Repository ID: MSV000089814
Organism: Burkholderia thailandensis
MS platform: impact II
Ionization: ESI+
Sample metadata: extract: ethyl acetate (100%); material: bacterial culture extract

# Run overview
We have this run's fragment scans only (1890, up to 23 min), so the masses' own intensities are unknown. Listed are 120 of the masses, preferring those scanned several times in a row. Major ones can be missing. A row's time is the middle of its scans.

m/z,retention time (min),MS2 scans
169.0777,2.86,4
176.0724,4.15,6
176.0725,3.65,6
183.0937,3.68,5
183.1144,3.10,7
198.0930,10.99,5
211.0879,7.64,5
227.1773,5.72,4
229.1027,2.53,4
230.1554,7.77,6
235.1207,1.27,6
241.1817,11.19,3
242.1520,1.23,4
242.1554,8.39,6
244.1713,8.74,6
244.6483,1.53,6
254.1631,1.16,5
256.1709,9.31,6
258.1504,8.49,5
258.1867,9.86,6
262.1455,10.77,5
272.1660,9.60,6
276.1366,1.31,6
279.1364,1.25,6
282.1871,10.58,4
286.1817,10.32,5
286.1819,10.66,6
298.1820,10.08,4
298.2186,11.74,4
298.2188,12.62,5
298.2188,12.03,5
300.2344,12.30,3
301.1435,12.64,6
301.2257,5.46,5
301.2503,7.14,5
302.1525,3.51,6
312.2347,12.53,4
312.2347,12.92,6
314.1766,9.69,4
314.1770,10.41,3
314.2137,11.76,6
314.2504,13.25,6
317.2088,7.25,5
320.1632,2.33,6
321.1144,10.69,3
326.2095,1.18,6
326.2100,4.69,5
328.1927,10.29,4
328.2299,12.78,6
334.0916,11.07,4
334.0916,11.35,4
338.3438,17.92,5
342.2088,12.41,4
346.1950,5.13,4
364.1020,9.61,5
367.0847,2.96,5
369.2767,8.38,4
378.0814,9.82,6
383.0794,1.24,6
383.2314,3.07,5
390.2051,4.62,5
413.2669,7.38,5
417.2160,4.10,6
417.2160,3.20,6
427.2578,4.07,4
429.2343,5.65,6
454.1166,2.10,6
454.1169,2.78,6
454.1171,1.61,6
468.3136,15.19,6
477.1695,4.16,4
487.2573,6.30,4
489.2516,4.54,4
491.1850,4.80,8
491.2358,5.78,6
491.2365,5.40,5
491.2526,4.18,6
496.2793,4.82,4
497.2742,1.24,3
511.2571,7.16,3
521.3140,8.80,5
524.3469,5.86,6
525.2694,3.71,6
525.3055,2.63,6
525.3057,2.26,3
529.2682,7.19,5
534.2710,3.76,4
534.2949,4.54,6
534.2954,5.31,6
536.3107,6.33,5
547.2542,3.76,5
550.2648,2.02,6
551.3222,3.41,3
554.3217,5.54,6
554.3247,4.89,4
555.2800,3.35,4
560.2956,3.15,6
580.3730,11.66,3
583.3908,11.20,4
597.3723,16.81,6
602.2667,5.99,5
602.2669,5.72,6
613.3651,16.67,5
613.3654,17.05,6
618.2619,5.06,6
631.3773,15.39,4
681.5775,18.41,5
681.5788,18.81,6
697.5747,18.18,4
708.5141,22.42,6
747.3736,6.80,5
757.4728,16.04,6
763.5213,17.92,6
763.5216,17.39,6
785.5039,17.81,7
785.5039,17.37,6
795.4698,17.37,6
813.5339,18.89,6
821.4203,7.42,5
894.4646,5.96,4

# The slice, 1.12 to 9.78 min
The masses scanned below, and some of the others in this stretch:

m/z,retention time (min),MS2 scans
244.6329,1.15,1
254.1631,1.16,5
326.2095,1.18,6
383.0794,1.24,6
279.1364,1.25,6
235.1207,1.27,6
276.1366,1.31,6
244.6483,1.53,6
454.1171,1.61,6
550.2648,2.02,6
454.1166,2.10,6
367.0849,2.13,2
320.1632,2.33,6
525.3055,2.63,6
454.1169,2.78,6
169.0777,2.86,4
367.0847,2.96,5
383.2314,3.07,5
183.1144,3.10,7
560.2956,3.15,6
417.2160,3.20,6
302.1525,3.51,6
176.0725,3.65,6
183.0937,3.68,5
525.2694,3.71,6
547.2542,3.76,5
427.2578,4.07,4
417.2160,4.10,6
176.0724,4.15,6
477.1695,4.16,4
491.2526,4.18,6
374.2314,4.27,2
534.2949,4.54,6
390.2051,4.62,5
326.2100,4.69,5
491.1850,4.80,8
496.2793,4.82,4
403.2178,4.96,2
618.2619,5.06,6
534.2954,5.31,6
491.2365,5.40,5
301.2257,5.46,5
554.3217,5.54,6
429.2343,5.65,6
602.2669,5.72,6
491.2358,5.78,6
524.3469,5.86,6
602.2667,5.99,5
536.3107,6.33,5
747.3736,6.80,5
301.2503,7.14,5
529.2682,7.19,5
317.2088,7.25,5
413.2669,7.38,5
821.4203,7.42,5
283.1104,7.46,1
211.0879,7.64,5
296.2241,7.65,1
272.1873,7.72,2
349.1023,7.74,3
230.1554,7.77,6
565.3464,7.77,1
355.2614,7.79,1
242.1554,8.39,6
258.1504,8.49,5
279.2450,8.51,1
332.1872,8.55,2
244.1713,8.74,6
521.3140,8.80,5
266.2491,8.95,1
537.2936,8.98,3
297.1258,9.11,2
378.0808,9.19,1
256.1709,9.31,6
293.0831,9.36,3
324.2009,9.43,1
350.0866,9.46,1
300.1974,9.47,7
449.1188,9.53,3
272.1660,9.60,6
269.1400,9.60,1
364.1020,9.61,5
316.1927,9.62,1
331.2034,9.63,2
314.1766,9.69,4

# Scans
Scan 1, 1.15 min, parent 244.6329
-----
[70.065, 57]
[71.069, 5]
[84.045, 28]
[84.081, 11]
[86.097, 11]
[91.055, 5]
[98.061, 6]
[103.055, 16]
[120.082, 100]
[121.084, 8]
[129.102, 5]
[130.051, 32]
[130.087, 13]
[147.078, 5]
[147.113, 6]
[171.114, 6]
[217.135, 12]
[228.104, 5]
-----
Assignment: No confident formula. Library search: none.

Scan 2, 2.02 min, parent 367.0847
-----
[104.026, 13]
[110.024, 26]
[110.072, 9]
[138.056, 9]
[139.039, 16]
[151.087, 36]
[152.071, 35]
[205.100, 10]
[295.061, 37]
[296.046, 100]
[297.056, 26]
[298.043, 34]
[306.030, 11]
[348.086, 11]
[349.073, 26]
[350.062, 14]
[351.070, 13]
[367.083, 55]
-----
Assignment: Ion C14H21Cl2N2O5+, likely [M+H]+ of C14H20Cl2N2O5; structure open. This scan alone may not settle the call. Estimated probability 0.82.
Peaks: m/z 104.026 C4H7ClN+ | m/z 110.024 C5H4NO2+ | m/z 138.056 C7H8NO2+ | m/z 139.039 C7H7O3+ | m/z 151.087 C8H11N2O+ | m/z 152.071 C8H10NO2+ | m/z 205.100 C10H18ClO2+ | m/z 295.061 C11H17Cl2N2O3+ (loss of C3H4O2) | m/z 296.046 C11H16Cl2NO4+ (loss of C3H5NO) | m/z 306.030 C12H14Cl2NO4+ (loss of C2H7NO) | m/z 349.073 C14H19Cl2N2O4+ (loss of H2O) | m/z 367.083 precursor

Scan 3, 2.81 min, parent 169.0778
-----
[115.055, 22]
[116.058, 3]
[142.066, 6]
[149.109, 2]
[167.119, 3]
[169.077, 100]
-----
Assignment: Tentatively Norharman, c1ccc2c(c1)[nH]c1cnccc12 or a related isomer (C11H8N2, [M+H]+). Estimated probability 0.55. Likely class: Indoles and derivatives.
Peaks: m/z 115.055 C9H7+ (loss of C2H2N2) | m/z 142.066 C10H8N+ (loss of HCN) | m/z 169.077 precursor
Ranked candidates for C11H8N2 [M+H]+: Norharman, c1ccc2c(c1)[nH]c1cnccc12 (0.27) | 5-Carboline, c1ccc2c(c1)[nH]c1ccncc12 (0.04) | not listed (0.69)

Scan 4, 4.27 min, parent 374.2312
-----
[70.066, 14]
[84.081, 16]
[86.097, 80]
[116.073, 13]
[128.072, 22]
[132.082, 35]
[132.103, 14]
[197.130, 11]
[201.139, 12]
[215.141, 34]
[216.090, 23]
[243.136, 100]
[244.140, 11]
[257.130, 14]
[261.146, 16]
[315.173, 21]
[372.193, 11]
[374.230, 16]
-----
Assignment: Ion formula probably C17H32N3O6+. Estimated probability 0.69.
Peaks: m/z 70.066 C4H8N+ | m/z 84.081 C5H10N+ | m/z 86.097 C5H12N+ | m/z 128.072 C6H10NO2+ | m/z 132.082 C9H10N+ | m/z 132.103 C6H14NO2+ | m/z 197.130 C10H17N2O2+ | m/z 201.139 C13H17N2+ | m/z 215.141 C10H19N2O3+ | m/z 243.136 C11H19N2O4+ | m/z 257.130 C15H17N2O2+ | m/z 261.146 C11H21N2O5+ | m/z 374.230 precursor
Ranked candidates for C17H31N3O6 [M+H]+: Leu-Glu-Ile, CCC(C)C(NC(=O)C(CCC(=O)O)NC(=O)C(N)CC(C)C)C(=O)O (0.14) | Ile-Glu-Ile, CCC(C)C(N)C(=O)NC(CCC(=O)O)C(=O)NC(C(=O)O)C(C)CC (0.11) | Ile-Glu-Leu, CCC(C)C(N)C(=O)NC(CCC(=O)O)C(=O)NC(CC(C)C)C(=O)O (0.11) | Leu-Glu-Leu, CC(C)CC(N)C(=O)NC(CCC(=O)O)C(=O)NC(CC(C)C)C(=O)O (0.07) | Glu-Leu-Ile, CCC(C)C(NC(=O)C(CC(C)C)NC(=O)C(N)CCC(=O)O)C(=O)O (0.05) | not listed (0.52)

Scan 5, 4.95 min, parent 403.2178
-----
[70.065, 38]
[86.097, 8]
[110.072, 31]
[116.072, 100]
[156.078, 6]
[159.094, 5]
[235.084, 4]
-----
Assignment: Fragments with one fitting formula: 116.072 C5H10NO2+, 86.097 C5H12N+, 70.065 C4H8N+. Often a marker: 70.065 (proline immonium); isomers are possible. No confident formula. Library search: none.

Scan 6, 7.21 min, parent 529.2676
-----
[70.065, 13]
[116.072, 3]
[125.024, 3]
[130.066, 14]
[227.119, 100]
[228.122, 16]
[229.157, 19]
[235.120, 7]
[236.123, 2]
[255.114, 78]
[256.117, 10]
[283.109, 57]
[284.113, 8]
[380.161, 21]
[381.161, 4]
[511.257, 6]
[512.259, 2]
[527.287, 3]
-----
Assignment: Ion formula probably C27H37N4O7+. This ion alone may not settle the call. Estimated probability 0.80.
Peaks: m/z 70.065 C4H8N+ | m/z 130.066 C9H8N+ | m/z 227.119 C14H15N2O+ | m/z 229.157 C11H21N2O3+ | m/z 255.114 C15H15N2O2+ | m/z 283.109 C16H15N2O3+ | m/z 380.161 C21H22N3O4+ | m/z 511.257 C27H35N4O6+ (loss of H2O)

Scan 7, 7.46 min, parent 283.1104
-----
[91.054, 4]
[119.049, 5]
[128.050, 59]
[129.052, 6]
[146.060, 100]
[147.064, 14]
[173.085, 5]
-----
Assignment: Ion C16H15N2O3+, likely [M+H]+ of C16H14N2O3; structure open. Estimated probability 0.87.
Peaks: m/z 119.049 C8H7O+ | m/z 128.050 C9H6N+ | m/z 146.060 C9H8NO+

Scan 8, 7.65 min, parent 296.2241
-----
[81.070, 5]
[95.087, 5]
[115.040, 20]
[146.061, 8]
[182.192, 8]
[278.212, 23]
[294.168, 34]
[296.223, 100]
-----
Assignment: Ion formula C17H30NO3+; adduct and structure open. Estimated probability 0.99.
Peaks: m/z 81.070 C6H9+ | m/z 115.040 C5H7O3+ | m/z 146.061 C9H8NO+ | m/z 182.192 C12H24N+ | m/z 278.212 C17H28NO2+ (loss of H2O) | m/z 296.223 precursor

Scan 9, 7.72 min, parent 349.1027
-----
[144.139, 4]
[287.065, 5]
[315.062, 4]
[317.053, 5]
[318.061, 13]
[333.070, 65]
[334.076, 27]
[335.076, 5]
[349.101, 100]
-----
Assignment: Neutral losses: CH5N to 318.061. Candidate ion formulas, none certain: C20H17N2O2S+, score 0.48; C14H18N2NaO7+, score 0.13; C9H22N2O10P+, score 0.09. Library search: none.

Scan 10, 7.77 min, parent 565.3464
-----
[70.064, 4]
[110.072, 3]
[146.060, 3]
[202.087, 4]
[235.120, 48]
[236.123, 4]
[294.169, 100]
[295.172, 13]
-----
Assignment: Tentatively 3-hydroxy-C10-homoserine lactone, CCCCCCCC(O)CC(=O)NC1CCOC1=O or a related isomer (C14H25NO4, [2M+Na]+). This ion alone may not settle the call. Estimated probability 0.69.
Peaks: m/z 70.064 C4H8N+ | m/z 202.087 C12H12NO2+ | m/z 294.169 C14H25NNaO4+

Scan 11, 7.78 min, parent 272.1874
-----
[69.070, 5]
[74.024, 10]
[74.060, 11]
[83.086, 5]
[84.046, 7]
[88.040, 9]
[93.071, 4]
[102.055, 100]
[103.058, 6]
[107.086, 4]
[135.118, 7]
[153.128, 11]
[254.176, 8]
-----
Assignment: Elutes with scan 10, and together they fit one molecule, C14H25NO4, as [2M+Na]+ there and [M+H]+ here. [M+H]+ of 3-hydroxy-C10-homoserine lactone (C14H25NO4); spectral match. N(C(=O)CC(O)CCCCCCC)C1CCOC1=O. Belongs to Organic acids and derivatives > Carboxylic acids and derivatives.
Peaks: m/z 69.070 C5H9+ | m/z 74.024 C2H4NO2+ | m/z 74.060 C3H8NO+ | m/z 83.086 C6H11+ | m/z 84.046 C4H6NO+ | m/z 93.071 C7H9+ | m/z 102.055 C4H8NO2+ | m/z 107.086 C8H11+ | m/z 135.118 C10H15+ | m/z 153.128 C10H17O+ | m/z 254.176 C14H24NO3+ (loss of H2O)

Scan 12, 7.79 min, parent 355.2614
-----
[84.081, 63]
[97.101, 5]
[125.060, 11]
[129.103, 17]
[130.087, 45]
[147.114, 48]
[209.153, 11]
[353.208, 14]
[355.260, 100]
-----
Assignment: Ion C19H35N2O4+, likely [M+H]+ of C19H34N2O4; structure open. Estimated probability 0.85. Likely class: Carboxylic acids and derivatives.
Peaks: m/z 84.081 C5H10N+ | m/z 97.101 C7H13+ | m/z 125.060 C7H9O2+ | m/z 129.103 C6H13N2O+ | m/z 130.087 C6H12NO2+ | m/z 147.114 C6H15N2O2+ | m/z 209.153 C13H21O2+ | m/z 355.260 precursor

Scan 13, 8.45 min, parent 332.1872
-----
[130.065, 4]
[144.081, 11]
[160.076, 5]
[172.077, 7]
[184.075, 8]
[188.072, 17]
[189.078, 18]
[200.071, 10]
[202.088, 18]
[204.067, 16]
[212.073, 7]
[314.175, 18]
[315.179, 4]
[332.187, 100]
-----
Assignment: Neutral losses: H2O to 314.175. Fragments with one fitting formula: 144.081 C10H10N+, 130.065 C9H8N+. Often a marker: 130.065 (indole methylene); isomers are possible. No confident formula. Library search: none.

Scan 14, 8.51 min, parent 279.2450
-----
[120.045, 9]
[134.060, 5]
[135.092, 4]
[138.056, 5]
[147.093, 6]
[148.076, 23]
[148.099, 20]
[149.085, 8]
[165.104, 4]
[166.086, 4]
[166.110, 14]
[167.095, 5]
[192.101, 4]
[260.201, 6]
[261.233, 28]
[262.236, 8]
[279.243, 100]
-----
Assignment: Ion C17H31N2O+, likely [M+H]+ of C17H30N2O; structure open. Estimated probability 0.73.
Peaks: m/z 120.045 C7H6NO+ | m/z 134.060 C8H8NO+ | m/z 135.092 C8H11N2+ | m/z 147.093 C9H11N2+ | m/z 148.076 C9H10NO+ | m/z 149.085 C9H11NO+• | m/z 166.110 C9H14N2O+• | m/z 261.233 C17H29N2+ (loss of H2O) | m/z 279.243 precursor

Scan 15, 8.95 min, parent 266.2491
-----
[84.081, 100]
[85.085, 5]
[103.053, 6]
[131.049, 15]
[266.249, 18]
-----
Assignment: Ion formula C17H32NO+; adduct and structure open. This scan alone may not settle the call. Estimated probability 0.91.
Peaks: m/z 84.081 C5H10N+ | m/z 266.249 precursor

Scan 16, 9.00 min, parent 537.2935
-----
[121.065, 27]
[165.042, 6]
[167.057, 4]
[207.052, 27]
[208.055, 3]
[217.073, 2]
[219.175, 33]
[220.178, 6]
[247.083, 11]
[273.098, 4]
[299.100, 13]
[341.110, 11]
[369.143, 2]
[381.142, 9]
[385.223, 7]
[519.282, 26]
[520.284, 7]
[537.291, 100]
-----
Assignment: Ion C26H41N4O8+, likely [M+H]+ of C26H40N4O8; structure open. Estimated probability 0.72.
Peaks: m/z 121.065 C8H9O+ | m/z 165.042 C6H5N4O2+ | m/z 217.073 C10H9N4O2+ | m/z 219.175 C15H23O+ | m/z 299.100 C11H15N4O6+ | m/z 341.110 C13H17N4O7+ | m/z 369.143 C15H21N4O7+ | m/z 381.142 C16H21N4O7+ | m/z 519.282 C26H39N4O7+ (loss of H2O) | m/z 537.291 precursor

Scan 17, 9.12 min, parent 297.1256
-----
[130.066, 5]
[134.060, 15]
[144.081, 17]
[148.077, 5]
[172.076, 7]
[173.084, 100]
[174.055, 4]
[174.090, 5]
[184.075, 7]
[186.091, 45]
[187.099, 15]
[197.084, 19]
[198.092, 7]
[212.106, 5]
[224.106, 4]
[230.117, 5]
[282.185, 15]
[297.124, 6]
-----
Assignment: Candidate ion formulas, none certain: C17H17N2O3+, score 0.82. If right, neutral C17H16N2O3, [M+H]+. Assuming C17H17N2O3+: peaks explained: 224.106 C15H14NO+, 198.092 C13H12NO+, 186.091 C12H12NO+, 184.075 C12H10NO+, 174.055 C10H8NO2+, 172.076 C11H10NO+, 148.077 C9H10NO+, 144.081 C10H10N+, 134.060 C8H8NO+, 130.066 C9H8N+. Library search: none.

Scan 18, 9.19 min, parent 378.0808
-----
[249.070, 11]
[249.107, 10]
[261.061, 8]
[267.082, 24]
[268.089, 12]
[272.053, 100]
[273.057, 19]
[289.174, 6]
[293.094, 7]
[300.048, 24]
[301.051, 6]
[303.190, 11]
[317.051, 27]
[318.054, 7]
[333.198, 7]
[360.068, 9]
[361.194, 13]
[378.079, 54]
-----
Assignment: No confident formula. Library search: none.

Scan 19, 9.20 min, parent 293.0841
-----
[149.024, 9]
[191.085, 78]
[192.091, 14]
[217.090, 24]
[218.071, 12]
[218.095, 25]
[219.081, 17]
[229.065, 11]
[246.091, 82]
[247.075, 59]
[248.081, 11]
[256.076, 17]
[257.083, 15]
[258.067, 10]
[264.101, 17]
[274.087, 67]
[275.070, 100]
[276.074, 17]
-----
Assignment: Ion formula probably C18H13O4+. This scan alone may not settle the call.

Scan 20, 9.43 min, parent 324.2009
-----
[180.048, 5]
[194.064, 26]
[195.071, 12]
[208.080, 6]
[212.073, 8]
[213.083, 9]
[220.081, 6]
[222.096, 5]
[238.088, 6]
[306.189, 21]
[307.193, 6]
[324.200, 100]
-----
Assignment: Ion formula probably C18H30NO2S+. Estimated probability 0.72.
Peaks: m/z 180.048 C9H10NOS+ | m/z 194.064 C10H12NOS+ | m/z 195.071 C10H13NOS+• | m/z 208.080 C11H14NOS+ | m/z 213.083 C10H15NO2S+• | m/z 222.096 C12H16NOS+ | m/z 306.189 C18H28NOS+ (loss of H2O) | m/z 324.200 precursor

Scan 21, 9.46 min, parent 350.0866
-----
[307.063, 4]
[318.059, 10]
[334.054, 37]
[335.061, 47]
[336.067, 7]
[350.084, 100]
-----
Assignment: Ion C20H16NO3S+, likely [M+H]+ of C20H15NO3S; structure open. Estimated probability 0.72.
Peaks: m/z 318.059 C19H12NO2S+ (loss of CH4O) | m/z 334.054 C19H12NO3S+ (loss of CH4) | m/z 335.061 C19H13NO3S+• | m/z 350.084 precursor

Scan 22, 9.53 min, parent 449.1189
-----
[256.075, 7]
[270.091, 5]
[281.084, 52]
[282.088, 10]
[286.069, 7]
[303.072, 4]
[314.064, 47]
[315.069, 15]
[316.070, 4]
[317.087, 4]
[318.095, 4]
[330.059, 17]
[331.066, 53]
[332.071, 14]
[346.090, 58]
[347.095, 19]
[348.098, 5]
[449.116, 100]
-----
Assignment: Ion formula probably C24H21N2O5S+. Estimated probability 0.70.
Peaks: m/z 256.075 C18H10NO+ | m/z 270.091 C19H12NO+ | m/z 286.069 C19H12NS+ | m/z 314.064 C20H12NOS+ | m/z 317.087 C17H17O4S+ | m/z 318.095 C20H16NOS+ | m/z 331.066 C17H15O5S+ | m/z 449.116 precursor

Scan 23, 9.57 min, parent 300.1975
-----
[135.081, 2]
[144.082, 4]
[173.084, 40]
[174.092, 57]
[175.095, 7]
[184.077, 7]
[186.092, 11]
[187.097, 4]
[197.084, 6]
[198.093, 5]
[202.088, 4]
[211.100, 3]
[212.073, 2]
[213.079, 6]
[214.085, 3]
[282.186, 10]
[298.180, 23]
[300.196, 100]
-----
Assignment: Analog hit: HMNQ | CCCCCCCCCc1[nH]c2ccccc2c(=O)c1C | [M+H]+ | delta +13.9793 | +O -H2. So [M+H]+ of C19H25NO2. Reads as CH2 oxidized to a carbonyl. The scaffold is a hypothesis.
Peaks: m/z 144.082 C10H10N+ | m/z 173.084 C11H11NO+• | m/z 174.092 C11H12NO+ | m/z 184.077 C12H10NO+ | m/z 186.092 C12H12NO+ | m/z 198.093 C13H12NO+ | m/z 202.088 C12H12NO2+ (loss of C7H14) | m/z 300.196 precursor

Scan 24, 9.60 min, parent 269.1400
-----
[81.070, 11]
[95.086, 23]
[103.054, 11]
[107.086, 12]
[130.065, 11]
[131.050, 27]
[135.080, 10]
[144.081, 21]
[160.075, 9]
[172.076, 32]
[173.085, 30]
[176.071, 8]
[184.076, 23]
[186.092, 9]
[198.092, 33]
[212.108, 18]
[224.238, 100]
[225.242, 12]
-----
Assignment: Ion formula probably C14H21O5+. The call may need more than this one scan. Some main peaks are unassigned, so the spectrum may be mixed.

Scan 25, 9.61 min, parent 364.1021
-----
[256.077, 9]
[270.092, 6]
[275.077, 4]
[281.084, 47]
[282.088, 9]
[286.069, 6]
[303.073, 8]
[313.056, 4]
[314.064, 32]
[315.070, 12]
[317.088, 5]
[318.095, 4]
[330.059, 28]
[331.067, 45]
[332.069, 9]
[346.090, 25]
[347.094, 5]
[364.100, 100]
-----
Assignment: Ion C21H18NO3S+, likely [M+H]+ of C21H17NO3S; structure open. Estimated probability 0.78.
Peaks: m/z 256.077 C18H10NO+ | m/z 270.092 C19H12NO+ (loss of C2H6O2S) | m/z 281.084 C20H11NO+• | m/z 286.069 C19H12NS+ (loss of C2H6O3) | m/z 303.073 C19H13NOS+• | m/z 314.064 C20H12NOS+ | m/z 318.095 C20H16NOS+ (loss of CH2O2) | m/z 330.059 C20H12NO2S+ | m/z 331.067 C20H13NO2S+• | m/z 346.090 C21H16NO2S+ (loss of H2O) | m/z 364.100 precursor

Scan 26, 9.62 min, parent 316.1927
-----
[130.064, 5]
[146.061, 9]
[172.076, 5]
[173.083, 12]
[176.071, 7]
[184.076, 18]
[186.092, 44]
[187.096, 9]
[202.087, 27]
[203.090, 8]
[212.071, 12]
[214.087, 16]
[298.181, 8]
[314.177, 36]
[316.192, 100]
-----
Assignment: Formula only (level 4): C19H25NO3, [M+H]+.
Peaks: m/z 146.061 C9H8NO+ | m/z 172.076 C11H10NO+ | m/z 173.083 C11H11NO+• | m/z 176.071 C10H10NO2+ | m/z 184.076 C12H10NO+ | m/z 186.092 C12H12NO+ | m/z 202.087 C12H12NO2+ | m/z 214.087 C13H12NO2+ | m/z 298.181 C19H24NO2+ (loss of H2O) | m/z 316.192 precursor

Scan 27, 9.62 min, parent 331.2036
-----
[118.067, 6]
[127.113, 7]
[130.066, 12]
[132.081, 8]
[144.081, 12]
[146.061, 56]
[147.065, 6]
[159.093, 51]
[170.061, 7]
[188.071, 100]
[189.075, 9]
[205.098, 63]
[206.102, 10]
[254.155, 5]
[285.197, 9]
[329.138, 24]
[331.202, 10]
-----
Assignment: Level 2: Trp-C8:0 | C19H26N2O3 | [M+H]+ | CCCCCCCC(=O)NC(Cc1c[nH]c2ccccc12)C(=O)O.
Peaks: m/z 118.067 C8H8N+ | m/z 127.113 C8H15O+ | m/z 130.066 C9H8N+ indolylmethyl (quinolinium) | m/z 132.081 C9H10N+ | m/z 144.081 C10H10N+ | m/z 146.061 C9H8NO+ | m/z 159.093 C10H11N2+ tryptophan immonium | m/z 170.061 C11H8NO+ | m/z 188.071 C11H10NO2+ | m/z 205.098 C11H13N2O2+ | m/z 285.197 C18H25N2O+ (loss of CH2O2) | m/z 331.202 precursor

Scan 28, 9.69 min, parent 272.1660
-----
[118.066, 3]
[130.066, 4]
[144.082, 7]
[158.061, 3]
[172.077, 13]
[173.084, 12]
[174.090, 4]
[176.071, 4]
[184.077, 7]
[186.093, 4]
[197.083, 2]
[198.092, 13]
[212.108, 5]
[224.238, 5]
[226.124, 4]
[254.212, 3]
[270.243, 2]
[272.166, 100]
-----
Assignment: Putatively HMHQ-N-oxide:db (C17H21NO2, [M+H]+): CCCCC=CCc1c(C)c(O)c2ccccc2[n+]1[O-].
Peaks: m/z 118.066 C8H8N+ | m/z 130.066 C9H8N+ | m/z 144.082 C10H10N+ | m/z 158.061 C10H8NO+ | m/z 172.077 C11H10NO+ | m/z 173.084 C11H11NO+• | m/z 176.071 C10H10NO2+ (loss of C7H12) | m/z 184.077 C12H10NO+ (loss of C5H12O) | m/z 186.093 C12H12NO+ (loss of C5H10O) | m/z 197.083 C13H11NO+• | m/z 198.092 C13H12NO+ (loss of C4H10O) | m/z 212.108 C14H14NO+ (loss of C3H8O) | m/z 226.124 C15H16NO+ (loss of C2H6O) | m/z 272.166 precursor

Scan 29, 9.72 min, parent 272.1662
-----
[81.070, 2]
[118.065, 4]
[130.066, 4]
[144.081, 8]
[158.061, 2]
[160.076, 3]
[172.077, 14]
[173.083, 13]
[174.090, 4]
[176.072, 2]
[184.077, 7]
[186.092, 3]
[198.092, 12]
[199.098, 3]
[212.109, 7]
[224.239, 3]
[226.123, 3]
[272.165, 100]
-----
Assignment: C17H21NO2, seen as [M+H]+. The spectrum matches HMHQ-N-oxide:db, CCCCC=CCc1c(C)c(O)c2ccccc2[n+]1[O-] (MSI level 2).
Peaks: m/z 81.070 C6H9+ | m/z 118.065 C8H8N+ | m/z 130.066 C9H8N+ | m/z 144.081 C10H10N+ | m/z 158.061 C10H8NO+ | m/z 160.076 C10H10NO+ | m/z 172.077 C11H10NO+ | m/z 173.083 C11H11NO+• | m/z 176.072 C10H10NO2+ (loss of C7H12) | m/z 184.077 C12H10NO+ (loss of C5H12O) | m/z 186.092 C12H12NO+ (loss of C5H10O) | m/z 198.092 C13H12NO+ (loss of C4H10O) | m/z 212.109 C14H14NO+ (loss of C3H8O) | m/z 226.123 C15H16NO+ (loss of C2H6O) | m/z 272.165 precursor

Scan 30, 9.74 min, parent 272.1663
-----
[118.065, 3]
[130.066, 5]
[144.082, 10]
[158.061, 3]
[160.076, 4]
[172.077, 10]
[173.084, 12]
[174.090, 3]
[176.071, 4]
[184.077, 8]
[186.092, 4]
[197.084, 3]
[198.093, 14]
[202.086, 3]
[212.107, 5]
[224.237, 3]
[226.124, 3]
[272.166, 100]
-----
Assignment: C17H21NO2, seen as [M+H]+. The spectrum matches HMHQ-N-oxide:db, CCCCC=CCc1c(C)c(O)c2ccccc2[n+]1[O-] (MSI level 2). Stereochemistry is not determined.
Peaks: m/z 118.065 C8H8N+ | m/z 130.066 C9H8N+ | m/z 144.082 C10H10N+ | m/z 158.061 C10H8NO+ | m/z 160.076 C10H10NO+ | m/z 172.077 C11H10NO+ | m/z 173.084 C11H11NO+• | m/z 176.071 C10H10NO2+ (loss of C7H12) | m/z 184.077 C12H10NO+ (loss of C5H12O) | m/z 186.092 C12H12NO+ (loss of C5H10O) | m/z 197.084 C13H11NO+• | m/z 198.093 C13H12NO+ (loss of C4H10O) | m/z 202.086 C12H12NO2+ (loss of C5H10) | m/z 212.107 C14H14NO+ (loss of C3H8O) | m/z 226.124 C15H16NO+ (loss of C2H6O) | m/z 272.166 precursor

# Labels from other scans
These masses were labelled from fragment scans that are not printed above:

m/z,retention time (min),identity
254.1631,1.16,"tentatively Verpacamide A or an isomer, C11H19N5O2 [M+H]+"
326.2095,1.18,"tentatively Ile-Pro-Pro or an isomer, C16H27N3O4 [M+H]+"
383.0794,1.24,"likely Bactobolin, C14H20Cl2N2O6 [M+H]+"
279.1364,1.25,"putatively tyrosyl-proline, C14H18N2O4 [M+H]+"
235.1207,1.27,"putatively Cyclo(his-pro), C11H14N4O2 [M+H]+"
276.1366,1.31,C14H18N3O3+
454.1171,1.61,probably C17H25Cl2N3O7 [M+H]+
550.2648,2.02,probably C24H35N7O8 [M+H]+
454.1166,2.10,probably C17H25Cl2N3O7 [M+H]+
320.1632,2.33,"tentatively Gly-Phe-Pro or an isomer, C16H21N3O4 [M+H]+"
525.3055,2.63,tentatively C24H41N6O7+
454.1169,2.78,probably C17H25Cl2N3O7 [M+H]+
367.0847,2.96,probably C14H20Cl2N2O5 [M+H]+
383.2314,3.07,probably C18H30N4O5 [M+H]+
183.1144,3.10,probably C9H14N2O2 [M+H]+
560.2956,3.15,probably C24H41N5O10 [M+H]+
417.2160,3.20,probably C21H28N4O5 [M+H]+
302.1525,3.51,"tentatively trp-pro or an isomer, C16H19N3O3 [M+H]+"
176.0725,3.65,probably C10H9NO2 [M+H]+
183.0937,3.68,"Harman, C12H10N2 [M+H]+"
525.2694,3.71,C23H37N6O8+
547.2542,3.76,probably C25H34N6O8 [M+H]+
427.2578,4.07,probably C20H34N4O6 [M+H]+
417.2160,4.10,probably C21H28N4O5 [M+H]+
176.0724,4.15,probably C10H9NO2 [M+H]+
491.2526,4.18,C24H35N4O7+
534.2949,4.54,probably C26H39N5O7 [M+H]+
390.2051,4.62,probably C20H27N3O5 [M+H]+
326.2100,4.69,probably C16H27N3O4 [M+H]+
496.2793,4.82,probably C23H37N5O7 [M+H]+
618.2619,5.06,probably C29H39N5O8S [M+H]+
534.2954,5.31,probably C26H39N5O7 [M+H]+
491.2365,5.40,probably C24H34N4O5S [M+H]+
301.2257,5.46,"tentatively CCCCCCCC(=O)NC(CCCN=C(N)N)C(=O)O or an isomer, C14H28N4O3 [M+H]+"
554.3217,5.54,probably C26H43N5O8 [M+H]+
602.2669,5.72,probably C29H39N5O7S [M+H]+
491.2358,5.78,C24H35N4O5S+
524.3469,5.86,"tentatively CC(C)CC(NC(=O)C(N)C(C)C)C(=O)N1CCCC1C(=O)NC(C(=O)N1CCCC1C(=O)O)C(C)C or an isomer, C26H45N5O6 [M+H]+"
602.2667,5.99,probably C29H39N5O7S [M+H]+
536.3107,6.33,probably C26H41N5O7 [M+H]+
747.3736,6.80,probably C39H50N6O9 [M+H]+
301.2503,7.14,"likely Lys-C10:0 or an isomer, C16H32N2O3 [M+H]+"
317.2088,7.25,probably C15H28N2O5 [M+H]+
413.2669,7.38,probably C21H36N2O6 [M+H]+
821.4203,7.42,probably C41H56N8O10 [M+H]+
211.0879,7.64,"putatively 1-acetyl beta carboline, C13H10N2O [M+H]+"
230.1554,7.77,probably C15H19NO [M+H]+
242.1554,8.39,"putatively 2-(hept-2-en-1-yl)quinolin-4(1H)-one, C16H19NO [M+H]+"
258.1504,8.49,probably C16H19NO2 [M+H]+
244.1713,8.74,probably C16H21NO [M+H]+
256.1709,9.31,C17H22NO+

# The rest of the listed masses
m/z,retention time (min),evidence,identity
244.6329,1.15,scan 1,unlabelled
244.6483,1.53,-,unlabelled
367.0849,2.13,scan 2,probably C14H20Cl2N2O5 [M+H]+
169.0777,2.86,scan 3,"tentatively Norharman or an isomer, C11H8N2 [M+H]+"
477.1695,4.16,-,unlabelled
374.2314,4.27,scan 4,tentatively C17H32N3O6+
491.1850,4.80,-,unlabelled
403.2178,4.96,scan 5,unlabelled
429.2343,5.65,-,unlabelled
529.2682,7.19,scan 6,tentatively C27H37N4O7+
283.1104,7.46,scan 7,probably C16H14N2O3 [M+H]+
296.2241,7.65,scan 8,C17H30NO3+
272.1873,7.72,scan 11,"putatively 3-hydroxy-C10-homoserine lactone, C14H25NO4 [M+H]+"
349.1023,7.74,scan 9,unlabelled
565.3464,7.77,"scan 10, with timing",probably [2M+Na]+ of the molecule that gives 272.1873 (putatively 3-hydroxy-C10-homoserine lactone)
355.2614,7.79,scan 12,probably C19H34N2O4 [M+H]+
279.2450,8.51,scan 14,probably C17H30N2O [M+H]+
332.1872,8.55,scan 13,unlabelled
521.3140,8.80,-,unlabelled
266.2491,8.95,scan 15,probably C17H32NO+
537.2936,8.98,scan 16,probably C26H40N4O8 [M+H]+
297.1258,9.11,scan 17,unlabelled
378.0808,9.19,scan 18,unlabelled
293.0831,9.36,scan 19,tentatively C18H13O4+
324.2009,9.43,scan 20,tentatively C18H30NO2S+
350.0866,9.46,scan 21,probably C20H15NO3S [M+H]+
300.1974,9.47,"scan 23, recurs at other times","probably C19H25NO2 [M+H]+ (perhaps background, or a peak's tail)"
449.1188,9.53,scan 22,tentatively C24H21N2O5S+
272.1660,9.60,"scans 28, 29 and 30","putatively HMHQ-N-oxide:db, C17H21NO2 [M+H]+"
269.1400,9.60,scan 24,tentatively C14H21O5+ (the spectrum may be mixed)
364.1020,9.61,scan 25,probably C21H17NO3S [M+H]+
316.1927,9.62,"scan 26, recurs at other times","probably C19H25NO3 [M+H]+ (perhaps background, or a peak's tail)"
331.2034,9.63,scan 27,"putatively Trp-C8:0, C19H26N2O3 [M+H]+"
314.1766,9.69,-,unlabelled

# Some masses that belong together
- At 7.72 min, 2 masses probably come from one molecule, putatively 3-hydroxy-C10-homoserine lactone (C14H25NO4): 272.1873 [M+H]+ and 565.3464 [2M+Na]+.